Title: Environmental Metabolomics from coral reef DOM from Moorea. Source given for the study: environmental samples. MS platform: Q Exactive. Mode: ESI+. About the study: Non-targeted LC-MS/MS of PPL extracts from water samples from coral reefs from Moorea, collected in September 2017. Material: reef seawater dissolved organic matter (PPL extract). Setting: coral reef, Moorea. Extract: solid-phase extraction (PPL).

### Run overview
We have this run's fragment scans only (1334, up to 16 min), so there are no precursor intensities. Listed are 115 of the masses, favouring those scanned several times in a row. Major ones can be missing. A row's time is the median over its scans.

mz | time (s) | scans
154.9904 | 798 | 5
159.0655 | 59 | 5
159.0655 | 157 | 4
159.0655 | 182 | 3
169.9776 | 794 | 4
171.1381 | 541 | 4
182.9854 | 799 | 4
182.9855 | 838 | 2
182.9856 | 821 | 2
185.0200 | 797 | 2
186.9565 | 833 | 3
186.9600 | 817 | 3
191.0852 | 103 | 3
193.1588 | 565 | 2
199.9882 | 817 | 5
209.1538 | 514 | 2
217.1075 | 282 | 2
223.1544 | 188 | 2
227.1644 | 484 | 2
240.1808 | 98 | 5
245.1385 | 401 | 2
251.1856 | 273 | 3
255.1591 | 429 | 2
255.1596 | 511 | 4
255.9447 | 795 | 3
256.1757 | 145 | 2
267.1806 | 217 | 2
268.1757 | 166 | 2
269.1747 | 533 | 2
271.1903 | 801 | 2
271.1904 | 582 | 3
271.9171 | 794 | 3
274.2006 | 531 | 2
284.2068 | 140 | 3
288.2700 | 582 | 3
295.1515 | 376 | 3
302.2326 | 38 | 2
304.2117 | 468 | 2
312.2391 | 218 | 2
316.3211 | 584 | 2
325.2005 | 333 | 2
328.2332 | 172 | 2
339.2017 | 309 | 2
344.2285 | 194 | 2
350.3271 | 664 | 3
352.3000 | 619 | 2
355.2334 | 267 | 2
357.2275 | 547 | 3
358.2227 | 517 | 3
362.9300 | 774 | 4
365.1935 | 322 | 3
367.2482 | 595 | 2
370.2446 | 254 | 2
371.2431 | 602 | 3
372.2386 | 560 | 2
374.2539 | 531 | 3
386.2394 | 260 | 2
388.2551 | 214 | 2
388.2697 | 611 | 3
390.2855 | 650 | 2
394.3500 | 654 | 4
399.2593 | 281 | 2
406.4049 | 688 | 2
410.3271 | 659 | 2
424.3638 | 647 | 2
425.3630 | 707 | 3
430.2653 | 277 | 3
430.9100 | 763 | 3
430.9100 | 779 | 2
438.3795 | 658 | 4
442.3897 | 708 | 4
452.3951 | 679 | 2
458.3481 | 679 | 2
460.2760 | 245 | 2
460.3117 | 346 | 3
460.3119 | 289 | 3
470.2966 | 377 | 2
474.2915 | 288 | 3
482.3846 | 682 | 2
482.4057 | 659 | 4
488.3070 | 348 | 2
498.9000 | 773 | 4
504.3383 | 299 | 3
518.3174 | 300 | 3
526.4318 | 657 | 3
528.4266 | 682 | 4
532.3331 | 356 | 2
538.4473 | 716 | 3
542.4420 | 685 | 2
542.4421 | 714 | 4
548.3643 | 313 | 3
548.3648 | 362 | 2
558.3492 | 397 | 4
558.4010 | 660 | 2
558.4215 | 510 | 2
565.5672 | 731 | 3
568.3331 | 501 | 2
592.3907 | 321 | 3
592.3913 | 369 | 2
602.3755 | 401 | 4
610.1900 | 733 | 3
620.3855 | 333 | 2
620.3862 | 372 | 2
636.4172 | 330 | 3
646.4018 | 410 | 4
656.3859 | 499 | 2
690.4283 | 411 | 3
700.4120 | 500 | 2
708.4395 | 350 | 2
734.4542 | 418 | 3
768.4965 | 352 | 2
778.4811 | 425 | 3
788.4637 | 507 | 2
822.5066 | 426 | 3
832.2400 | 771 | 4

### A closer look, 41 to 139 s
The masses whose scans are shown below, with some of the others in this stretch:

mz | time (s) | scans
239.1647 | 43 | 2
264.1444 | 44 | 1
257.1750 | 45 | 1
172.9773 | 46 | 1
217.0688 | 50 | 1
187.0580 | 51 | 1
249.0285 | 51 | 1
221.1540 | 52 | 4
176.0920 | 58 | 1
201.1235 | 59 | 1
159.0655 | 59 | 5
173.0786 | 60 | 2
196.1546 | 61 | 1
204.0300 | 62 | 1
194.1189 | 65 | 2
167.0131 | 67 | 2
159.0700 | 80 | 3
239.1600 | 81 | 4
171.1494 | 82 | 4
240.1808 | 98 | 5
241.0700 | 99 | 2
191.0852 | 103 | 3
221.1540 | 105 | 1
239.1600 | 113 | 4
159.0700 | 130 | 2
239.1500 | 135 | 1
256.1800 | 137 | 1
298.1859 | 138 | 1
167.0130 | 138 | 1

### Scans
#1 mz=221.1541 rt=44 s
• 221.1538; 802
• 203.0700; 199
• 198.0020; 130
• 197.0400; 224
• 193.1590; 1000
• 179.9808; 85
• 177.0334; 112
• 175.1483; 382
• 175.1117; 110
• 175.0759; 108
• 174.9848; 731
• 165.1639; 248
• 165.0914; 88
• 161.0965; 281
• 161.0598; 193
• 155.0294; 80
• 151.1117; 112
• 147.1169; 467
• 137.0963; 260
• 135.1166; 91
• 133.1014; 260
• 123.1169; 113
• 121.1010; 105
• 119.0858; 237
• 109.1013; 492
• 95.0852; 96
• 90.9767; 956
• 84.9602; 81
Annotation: Ion formula C14H21O2+; adduct and structure open. Estimated probability 1.00.
Assigned peaks: 95.0852 = C7H11+ (loss of C7H10O2); 109.1013 = C8H13+ (loss of C6H8O2); 119.0858 = C9H11+ (loss of C5H10O2); 121.1010 = C9H13+ (loss of C5H8O2); 123.1169 = C9H15+ (loss of C5H6O2); 133.1014 = C10H13+ (loss of C4H8O2); 135.1166 = C10H15+ (loss of C4H6O2); 137.0963 = C9H13O+ (loss of C5H8O); 147.1169 = C11H15+ (loss of C3H6O2); 151.1117 = C10H15O+ (loss of C4H6O); 161.0965 = C11H13O+ (loss of C3H8O); 165.0914 = C10H13O2+ (loss of C4H8); 165.1639 = C12H21+ (loss of C2O2); 175.1117 = C12H15O+ (loss of C2H6O); 175.1483 = C13H19+ (loss of CH2O2); 193.1590 = C13H21O+ (loss of CO); 221.1538 = C14H21O2+ precursor

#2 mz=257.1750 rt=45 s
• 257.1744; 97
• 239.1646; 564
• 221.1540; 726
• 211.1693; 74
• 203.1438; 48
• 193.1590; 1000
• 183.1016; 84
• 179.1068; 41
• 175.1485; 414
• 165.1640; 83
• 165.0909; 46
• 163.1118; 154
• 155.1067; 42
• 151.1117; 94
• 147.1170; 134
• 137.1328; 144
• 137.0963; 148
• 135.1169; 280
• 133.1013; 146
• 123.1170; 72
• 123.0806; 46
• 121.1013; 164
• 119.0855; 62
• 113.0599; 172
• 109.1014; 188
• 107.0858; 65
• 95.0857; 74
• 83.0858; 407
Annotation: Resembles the [M+H]+ spectrum of 3-(5,6-dihydroxyheptyl)-4-methyl-2H-furan-5-one (CC1=C(CCCCC(O)C(C)O)COC1=O, m/z 229.1434); the precursor differs by +C2H4. Formula C14H24O4, [M+H]+. The formula is firmer than the structure.
Assigned peaks: 83.0858 = C6H11+ (loss of C8H14O4); 95.0857 = C7H11+ (loss of C7H14O4); 107.0858 = C8H11+ (loss of C6H14O4); 109.1014 = C8H13+ (loss of C6H12O4); 119.0855 = C9H11+; 121.1013 = C9H13+ (loss of C5H12O4); 123.0806 = C8H11O+ (loss of C6H14O3); 123.1170 = C9H15+ (loss of C5H10O4); 133.1013 = C10H13+; 135.1169 = C10H15+ (loss of C4H10O4); 137.0963 = C9H13O+ (loss of C5H12O3); 137.1328 = C10H17+ (loss of C4H8O4); 147.1170 = C11H15+; 151.1117 = C10H15O+ (loss of C4H10O3); 163.1118 = C11H15O+; 165.1640 = C12H21+ (loss of C2H4O4); 175.1485 = C13H19+; 179.1068 = C11H15O2+; 193.1590 = C13H21O+ (loss of CH2O2 + H2O); 203.1438 = C14H19O+ (loss of 3 H2O); 221.1540 = C14H21O2+ (loss of 2 H2O); 239.1646 = C14H23O3+ (loss of H2O); 257.1744 = C14H25O4+ precursor

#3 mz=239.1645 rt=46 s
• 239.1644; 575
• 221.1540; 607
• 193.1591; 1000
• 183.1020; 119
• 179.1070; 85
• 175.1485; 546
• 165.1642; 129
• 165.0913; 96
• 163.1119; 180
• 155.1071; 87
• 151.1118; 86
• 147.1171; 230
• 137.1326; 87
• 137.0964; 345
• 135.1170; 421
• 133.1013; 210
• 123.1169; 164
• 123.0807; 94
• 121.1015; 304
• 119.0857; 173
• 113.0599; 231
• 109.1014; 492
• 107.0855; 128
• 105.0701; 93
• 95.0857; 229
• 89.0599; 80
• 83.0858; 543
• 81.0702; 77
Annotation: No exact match. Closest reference: 5-(6-Methyl-6-hydroxyheptyl)furan-2(5H)-one, CC(C)(O)CCCCCC1C=CC(=O)O1 ([M+H-H2O]+ 195.1380), shifted by +44.0262 (+C2H4O). Ion formula C14H23O3+. Treat the relationship as a lead only.
Assigned peaks: 81.0702 = C6H9+ (loss of C8H14O3); 83.0858 = C6H11+ (loss of C8H12O3); 95.0857 = C7H11+ (loss of C7H12O3); 105.0701 = C8H9+ (loss of C6H14O3); 107.0855 = C8H11+ (loss of C6H12O3); 109.1014 = C8H13+ (loss of C6H10O3); 113.0599 = C6H9O2+ (loss of C8H14O); 119.0857 = C9H11+ (loss of C5H12O3); 121.1015 = C9H13+ (loss of C5H10O3); 123.0807 = C8H11O+ (loss of C6H12O2); 123.1169 = C9H15+ (loss of C5H8O3); 133.1013 = C10H13+ (loss of C4H10O3); 135.1170 = C10H15+ (loss of C4H8O3); 137.0964 = C9H13O+ (loss of C5H10O2); 147.1171 = C11H15+ (loss of C3H8O3); 151.1118 = C10H15O+ (loss of C4H8O2); 155.1071 = C9H15O2+ (loss of C5H8O); 163.1119 = C11H15O+ (loss of C3H8O2); 165.0913 = C10H13O2+ (loss of C4H10O); 179.1070 = C11H15O2+ (loss of C3H8O); 183.1020 = C10H15O3+ (loss of C4H8); 193.1591 = C13H21O+ (loss of CH2O2); 221.1540 = C14H21O2+ (loss of H2O); 239.1644 = C14H23O3+ precursor

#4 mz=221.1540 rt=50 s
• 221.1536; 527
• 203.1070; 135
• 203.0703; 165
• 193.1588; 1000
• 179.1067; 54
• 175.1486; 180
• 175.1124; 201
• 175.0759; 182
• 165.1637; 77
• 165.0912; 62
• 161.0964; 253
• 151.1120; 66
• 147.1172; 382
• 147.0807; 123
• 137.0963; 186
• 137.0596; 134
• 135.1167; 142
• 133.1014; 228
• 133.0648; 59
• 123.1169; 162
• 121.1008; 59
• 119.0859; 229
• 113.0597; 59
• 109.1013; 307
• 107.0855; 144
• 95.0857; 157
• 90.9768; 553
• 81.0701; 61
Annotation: Ion formula C14H21O2+; adduct and structure open. Estimated probability 1.00.
Assigned peaks: 81.0701 = C6H9+ (loss of C8H12O2); 95.0857 = C7H11+ (loss of C7H10O2); 107.0855 = C8H11+ (loss of C6H10O2); 109.1013 = C8H13+ (loss of C6H8O2); 113.0597 = C6H9O2+ (loss of C8H12); 119.0859 = C9H11+ (loss of C5H10O2); 121.1008 = C9H13+ (loss of C5H8O2); 123.1169 = C9H15+ (loss of C5H6O2); 133.0648 = C9H9O+ (loss of C5H12O); 133.1014 = C10H13+ (loss of C4H8O2); 135.1167 = C10H15+ (loss of C4H6O2); 137.0596 = C8H9O2+ (loss of C6H12); 137.0963 = C9H13O+ (loss of C5H8O); 147.0807 = C10H11O+ (loss of C4H10O); 147.1172 = C11H15+ (loss of C3H6O2); 151.1120 = C10H15O+ (loss of C4H6O); 161.0964 = C11H13O+ (loss of C3H8O); 165.0912 = C10H13O2+ (loss of C4H8); 165.1637 = C12H21+ (loss of C2O2); 175.1124 = C12H15O+ (loss of C2H6O); 175.1486 = C13H19+ (loss of CH2O2); 179.1067 = C11H15O2+ (loss of C3H6); 193.1588 = C13H21O+ (loss of CO); 221.1536 = C14H21O2+ precursor

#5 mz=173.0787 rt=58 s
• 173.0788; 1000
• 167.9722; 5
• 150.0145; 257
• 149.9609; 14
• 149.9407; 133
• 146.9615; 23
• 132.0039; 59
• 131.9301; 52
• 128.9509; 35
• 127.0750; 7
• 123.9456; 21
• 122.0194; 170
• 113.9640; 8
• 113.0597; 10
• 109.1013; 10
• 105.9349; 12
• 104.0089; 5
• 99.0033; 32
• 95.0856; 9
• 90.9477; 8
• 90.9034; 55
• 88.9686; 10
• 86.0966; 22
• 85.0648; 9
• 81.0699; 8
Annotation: Ion formula probably C6H14NaO4+. This scan alone may not settle the call.

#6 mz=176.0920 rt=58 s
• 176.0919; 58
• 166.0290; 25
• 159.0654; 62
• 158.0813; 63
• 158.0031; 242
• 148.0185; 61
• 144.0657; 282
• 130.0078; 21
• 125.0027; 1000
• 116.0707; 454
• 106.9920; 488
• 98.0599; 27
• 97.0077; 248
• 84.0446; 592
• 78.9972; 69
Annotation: Likely formula C7H13NO4 ([M+H]+, ion C7H14NO4+). Some main peaks are unassigned, so the spectrum may be mixed.

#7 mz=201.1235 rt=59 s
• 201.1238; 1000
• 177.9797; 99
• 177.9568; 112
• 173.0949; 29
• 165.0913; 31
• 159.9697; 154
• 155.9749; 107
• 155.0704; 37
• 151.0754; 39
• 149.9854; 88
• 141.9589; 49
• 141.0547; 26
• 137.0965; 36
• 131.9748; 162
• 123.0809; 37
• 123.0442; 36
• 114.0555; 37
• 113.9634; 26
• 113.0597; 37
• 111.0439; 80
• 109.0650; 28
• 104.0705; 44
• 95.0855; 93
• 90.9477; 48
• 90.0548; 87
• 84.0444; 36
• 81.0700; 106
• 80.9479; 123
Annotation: Ion formula probably C9H17N2O3+. This scan alone may not settle the call.

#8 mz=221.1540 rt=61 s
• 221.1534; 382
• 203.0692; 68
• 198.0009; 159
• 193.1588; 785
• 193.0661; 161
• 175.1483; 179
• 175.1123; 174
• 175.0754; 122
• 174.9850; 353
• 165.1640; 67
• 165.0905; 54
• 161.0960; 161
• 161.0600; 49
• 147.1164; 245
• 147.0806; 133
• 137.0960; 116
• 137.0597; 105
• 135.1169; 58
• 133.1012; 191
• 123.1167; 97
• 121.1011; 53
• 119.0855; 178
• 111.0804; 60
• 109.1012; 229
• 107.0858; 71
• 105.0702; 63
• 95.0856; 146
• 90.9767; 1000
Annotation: Ion formula C14H21O2+; adduct and structure open. Estimated probability 1.00.
Assigned peaks: 95.0856 = C7H11+ (loss of C7H10O2); 105.0702 = C8H9+ (loss of C6H12O2); 107.0858 = C8H11+ (loss of C6H10O2); 109.1012 = C8H13+ (loss of C6H8O2); 111.0804 = C7H11O+ (loss of C7H10O); 119.0855 = C9H11+ (loss of C5H10O2); 121.1011 = C9H13+ (loss of C5H8O2); 123.1167 = C9H15+ (loss of C5H6O2); 133.1012 = C10H13+ (loss of C4H8O2); 135.1169 = C10H15+ (loss of C4H6O2); 137.0597 = C8H9O2+ (loss of C6H12); 137.0960 = C9H13O+ (loss of C5H8O); 147.0806 = C10H11O+ (loss of C4H10O); 147.1164 = C11H15+ (loss of C3H6O2); 161.0960 = C11H13O+ (loss of C3H8O); 165.0905 = C10H13O2+ (loss of C4H8); 165.1640 = C12H21+ (loss of C2O2); 175.1123 = C12H15O+ (loss of C2H6O); 175.1483 = C13H19+ (loss of CH2O2); 193.1588 = C13H21O+ (loss of CO); 221.1534 = C14H21O2+ precursor

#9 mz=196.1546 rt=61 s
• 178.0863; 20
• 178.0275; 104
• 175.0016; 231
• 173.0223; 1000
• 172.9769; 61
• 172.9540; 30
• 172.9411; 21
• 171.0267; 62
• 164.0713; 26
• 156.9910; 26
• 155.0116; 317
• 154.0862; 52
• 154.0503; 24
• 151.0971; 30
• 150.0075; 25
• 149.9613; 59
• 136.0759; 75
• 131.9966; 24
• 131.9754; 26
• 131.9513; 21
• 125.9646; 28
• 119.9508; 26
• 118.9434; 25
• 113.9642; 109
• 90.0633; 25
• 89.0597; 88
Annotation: Ion formula probably C8H22NO4+. This scan alone may not settle the call. Some main peaks are unassigned, so the spectrum may be mixed.

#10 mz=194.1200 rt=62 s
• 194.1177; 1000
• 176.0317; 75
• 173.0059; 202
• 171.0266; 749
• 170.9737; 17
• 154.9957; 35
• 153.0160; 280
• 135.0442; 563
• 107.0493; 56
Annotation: Ion formula probably C11H16NO2+.

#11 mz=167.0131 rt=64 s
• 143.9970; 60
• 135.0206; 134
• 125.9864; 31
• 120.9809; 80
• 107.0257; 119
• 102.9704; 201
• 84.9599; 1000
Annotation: Reads as inorganic or metal-containing ion. Estimated probability 0.80.

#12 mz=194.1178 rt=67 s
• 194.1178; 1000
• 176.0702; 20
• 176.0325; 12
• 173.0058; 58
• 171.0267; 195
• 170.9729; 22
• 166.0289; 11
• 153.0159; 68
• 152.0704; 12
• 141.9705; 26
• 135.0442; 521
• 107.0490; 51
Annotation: Ion formula C11H16NO2+; adduct and structure open. This scan alone may not settle the call. Estimated probability 0.95.
Assigned peaks: 107.0490 = C7H7O+ (loss of C4H9NO); 135.0442 = C8H7O2+ (loss of C3H9N); 194.1178 = C11H16NO2+ precursor

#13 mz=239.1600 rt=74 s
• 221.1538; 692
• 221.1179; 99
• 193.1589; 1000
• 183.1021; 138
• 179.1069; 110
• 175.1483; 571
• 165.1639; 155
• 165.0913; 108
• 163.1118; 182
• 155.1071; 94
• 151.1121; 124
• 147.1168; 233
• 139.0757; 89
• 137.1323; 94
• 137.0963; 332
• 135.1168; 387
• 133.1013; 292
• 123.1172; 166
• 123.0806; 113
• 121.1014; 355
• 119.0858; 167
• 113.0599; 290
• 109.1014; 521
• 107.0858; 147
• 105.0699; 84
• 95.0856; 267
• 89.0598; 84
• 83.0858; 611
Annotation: Fragments with one fitting formula: 123.1172 C9H15+, 89.0598 C4H9O2+. No confident formula. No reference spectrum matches.

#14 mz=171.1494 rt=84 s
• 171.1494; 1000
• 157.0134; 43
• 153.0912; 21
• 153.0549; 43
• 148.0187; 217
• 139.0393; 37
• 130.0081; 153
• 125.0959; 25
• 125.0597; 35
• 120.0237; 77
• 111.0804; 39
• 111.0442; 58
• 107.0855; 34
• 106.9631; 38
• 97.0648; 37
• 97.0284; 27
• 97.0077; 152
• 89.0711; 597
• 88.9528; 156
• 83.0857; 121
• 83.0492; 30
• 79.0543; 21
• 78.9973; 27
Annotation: Likely formula C9H18N2O ([M+H]+, ion C9H19N2O+).

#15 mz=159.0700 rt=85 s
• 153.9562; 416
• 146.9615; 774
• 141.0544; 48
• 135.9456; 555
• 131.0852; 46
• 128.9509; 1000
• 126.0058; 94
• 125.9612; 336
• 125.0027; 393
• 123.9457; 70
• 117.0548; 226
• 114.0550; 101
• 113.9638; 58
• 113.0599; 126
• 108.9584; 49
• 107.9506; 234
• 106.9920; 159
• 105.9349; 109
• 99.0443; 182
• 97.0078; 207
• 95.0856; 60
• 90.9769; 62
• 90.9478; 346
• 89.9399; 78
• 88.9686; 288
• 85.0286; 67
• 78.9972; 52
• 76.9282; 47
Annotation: Reads as inorganic or metal-containing ion. This scan alone may not settle the call. Estimated probability 0.78.

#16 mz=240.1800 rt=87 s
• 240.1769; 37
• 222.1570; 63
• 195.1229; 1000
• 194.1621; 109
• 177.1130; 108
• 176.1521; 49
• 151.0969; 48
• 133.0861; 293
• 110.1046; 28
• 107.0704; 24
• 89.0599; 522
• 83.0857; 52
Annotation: Likely 3,6,9,12-Tetraoxatetradecan-1-ol, CCOCCOCCOCCOCCO (C10H22O5, [M+NH4]+). Estimated probability 0.71.
Assigned peaks: 83.0857 = C6H11+; 89.0599 = C4H9O2+; 151.0969 = C6H15O4+ from *OCCOCCOCCO; 177.1130 = C8H17O4+; 195.1229 = C8H19O5+ (loss of C2H7N)
Possible structures for C10H22O5 [M+NH4]+ (probability): 3,6,9,12-Tetraoxatetradecan-1-ol, CCOCCOCCOCCOCCO, p=71%; none of these, p=29%

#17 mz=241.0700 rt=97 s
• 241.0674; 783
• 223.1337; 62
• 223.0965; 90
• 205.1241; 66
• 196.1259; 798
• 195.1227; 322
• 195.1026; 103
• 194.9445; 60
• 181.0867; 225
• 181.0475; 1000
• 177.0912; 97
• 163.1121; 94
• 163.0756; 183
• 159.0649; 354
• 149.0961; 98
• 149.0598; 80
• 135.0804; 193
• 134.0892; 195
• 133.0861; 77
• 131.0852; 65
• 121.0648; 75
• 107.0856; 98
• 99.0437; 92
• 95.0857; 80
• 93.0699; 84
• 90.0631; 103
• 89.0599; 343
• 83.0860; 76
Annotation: Likely formula C9H14O6 ([M+Na]+, ion C9H14NaO6+).

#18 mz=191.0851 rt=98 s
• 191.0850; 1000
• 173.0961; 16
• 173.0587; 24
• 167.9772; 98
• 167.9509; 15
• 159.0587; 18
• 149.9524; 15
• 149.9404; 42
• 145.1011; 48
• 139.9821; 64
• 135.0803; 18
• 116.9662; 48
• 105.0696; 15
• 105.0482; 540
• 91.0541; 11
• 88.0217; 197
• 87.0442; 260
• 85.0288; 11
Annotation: Likely formula C7H14N2O2S ([M+H]+, ion C7H15N2O2S+). Estimated probability 0.87.
Assigned peaks: 87.0442 = C4H7O2+ (loss of C3H8N2S); 88.0217 = C3H6NS+ (loss of C4H9NO2); 105.0482 = C3H9N2S+ (loss of C4H6O2); 191.0850 = C7H15N2O2S+ precursor

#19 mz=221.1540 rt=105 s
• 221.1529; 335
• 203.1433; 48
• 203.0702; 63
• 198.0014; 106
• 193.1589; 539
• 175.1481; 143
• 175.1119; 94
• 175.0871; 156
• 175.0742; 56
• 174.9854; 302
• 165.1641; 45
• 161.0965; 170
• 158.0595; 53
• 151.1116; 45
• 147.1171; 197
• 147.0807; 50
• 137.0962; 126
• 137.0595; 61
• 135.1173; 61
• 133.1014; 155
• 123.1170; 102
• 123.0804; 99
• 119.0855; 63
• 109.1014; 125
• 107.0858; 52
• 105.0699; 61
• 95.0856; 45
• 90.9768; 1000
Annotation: Ion formula C14H21O2+; adduct and structure open.

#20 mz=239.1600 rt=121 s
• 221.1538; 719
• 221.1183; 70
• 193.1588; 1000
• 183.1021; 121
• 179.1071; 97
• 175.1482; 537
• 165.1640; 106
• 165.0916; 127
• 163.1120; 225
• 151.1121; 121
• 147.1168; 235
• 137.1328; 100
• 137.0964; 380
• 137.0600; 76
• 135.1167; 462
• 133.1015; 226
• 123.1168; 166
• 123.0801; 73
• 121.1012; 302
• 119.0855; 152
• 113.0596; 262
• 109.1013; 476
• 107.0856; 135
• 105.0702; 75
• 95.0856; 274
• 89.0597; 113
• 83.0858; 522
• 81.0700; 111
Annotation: Fragments with one fitting formula: 89.0597 C4H9O2+. No confident formula. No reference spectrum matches.

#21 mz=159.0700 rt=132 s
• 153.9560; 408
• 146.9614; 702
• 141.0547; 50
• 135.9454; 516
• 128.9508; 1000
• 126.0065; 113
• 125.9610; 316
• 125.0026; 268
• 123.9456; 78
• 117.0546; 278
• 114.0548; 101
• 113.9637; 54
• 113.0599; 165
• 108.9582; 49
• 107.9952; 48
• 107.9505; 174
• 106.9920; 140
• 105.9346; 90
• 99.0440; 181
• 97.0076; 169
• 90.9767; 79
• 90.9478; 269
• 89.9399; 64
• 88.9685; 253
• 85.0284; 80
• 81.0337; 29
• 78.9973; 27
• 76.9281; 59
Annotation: Reads as inorganic or metal-containing ion. This scan alone may not settle the call. Estimated probability 0.78.

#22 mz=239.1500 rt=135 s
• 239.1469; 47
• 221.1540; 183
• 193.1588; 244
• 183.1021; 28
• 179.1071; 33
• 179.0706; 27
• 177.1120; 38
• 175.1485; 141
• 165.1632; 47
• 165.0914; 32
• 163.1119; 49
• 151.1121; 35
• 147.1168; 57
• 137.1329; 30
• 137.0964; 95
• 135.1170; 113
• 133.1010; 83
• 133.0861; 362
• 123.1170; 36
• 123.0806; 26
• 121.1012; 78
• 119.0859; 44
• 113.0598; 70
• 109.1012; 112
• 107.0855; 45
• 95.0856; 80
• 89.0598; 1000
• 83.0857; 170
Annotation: Tentatively pentaethylene glycol, OCCOCCOCCOCCOCCO or a related isomer (C10H22O6, [M+H]+). This scan alone may not settle the call. Estimated probability 0.51.
Assigned peaks: 83.0857 = C6H11+; 89.0598 = C4H9O2+ (loss of C6H14O4); 95.0856 = C7H11+; 107.0855 = C8H11+; 109.1012 = C8H13+; 113.0598 = C6H9O2+; 119.0859 = C9H11+; 121.1012 = C9H13+; 133.0861 = C6H13O3+ (loss of C4H10O3); 137.0964 = C9H13O+; 239.1469 = C10H23O6+ precursor
Possible structures for C10H22O6 [M+H]+ (probability): pentaethylene glycol, OCCOCCOCCOCCOCCO, p=42%; none of these, p=58%

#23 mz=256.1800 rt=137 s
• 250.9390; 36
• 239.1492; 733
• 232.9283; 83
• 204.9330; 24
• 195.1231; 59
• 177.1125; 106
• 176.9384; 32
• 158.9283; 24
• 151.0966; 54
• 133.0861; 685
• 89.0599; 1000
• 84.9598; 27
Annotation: No confident formula. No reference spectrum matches.

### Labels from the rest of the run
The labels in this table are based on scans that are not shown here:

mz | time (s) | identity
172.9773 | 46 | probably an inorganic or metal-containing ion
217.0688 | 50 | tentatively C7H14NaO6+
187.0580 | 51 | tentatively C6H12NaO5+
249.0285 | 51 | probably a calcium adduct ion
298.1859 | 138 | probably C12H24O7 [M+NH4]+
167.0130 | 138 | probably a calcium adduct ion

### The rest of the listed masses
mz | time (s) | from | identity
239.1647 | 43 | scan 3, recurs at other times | C14H23O3+ (perhaps background, or a peak's tail)
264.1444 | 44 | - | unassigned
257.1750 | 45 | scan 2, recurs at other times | probably C14H24O4 [M+H]+ (perhaps background, or a peak's tail)
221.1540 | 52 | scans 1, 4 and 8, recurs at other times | C14H21O2+ (perhaps background, or a peak's tail)
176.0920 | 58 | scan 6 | probably C7H13NO4 [M+H]+ (the spectrum may be mixed)
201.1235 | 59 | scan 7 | tentatively C9H17N2O3+
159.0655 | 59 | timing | probably [M+H-NH3]+ of the molecule that gives 176.0920 (C7H13NO4)
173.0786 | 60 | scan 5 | tentatively C6H14NaO4+
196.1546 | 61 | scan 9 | tentatively C8H22NO4+ (the spectrum may be mixed)
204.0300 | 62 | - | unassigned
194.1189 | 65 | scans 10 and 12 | tentatively C11H16NO2+
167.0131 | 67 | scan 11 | probably an inorganic or metal-containing ion
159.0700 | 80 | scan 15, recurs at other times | probably an inorganic or metal-containing ion (perhaps background, or a peak's tail)
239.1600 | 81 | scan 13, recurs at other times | unassigned (perhaps background, or a peak's tail)
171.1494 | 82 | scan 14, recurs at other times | probably C9H18N2O [M+H]+ (perhaps background, or a peak's tail)
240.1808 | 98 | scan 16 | likely 3,6,9,12-Tetraoxatetradecan-1-ol, C10H22O5 [M+NH4]+, usually a lab contaminant
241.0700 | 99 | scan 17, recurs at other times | probably C9H14O6 [M+Na]+ (perhaps background, or a peak's tail)
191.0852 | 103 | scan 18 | probably C7H14N2O2S [M+H]+
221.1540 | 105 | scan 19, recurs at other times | probably C14H21O2+ (perhaps background, or a peak's tail)
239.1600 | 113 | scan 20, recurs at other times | unassigned (perhaps background, or a peak's tail)
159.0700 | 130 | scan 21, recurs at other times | probably an inorganic or metal-containing ion (perhaps background, or a peak's tail)
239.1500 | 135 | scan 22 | tentatively pentaethylene glycol or an isomer, C10H22O6 [M+H]+, usually a lab contaminant
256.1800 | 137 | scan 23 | unassigned

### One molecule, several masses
- At 58 s, 2 masses probably come from one molecule, C7H13NO4: 176.0920 [M+H]+ and 159.0655 [M+H-NH3]+.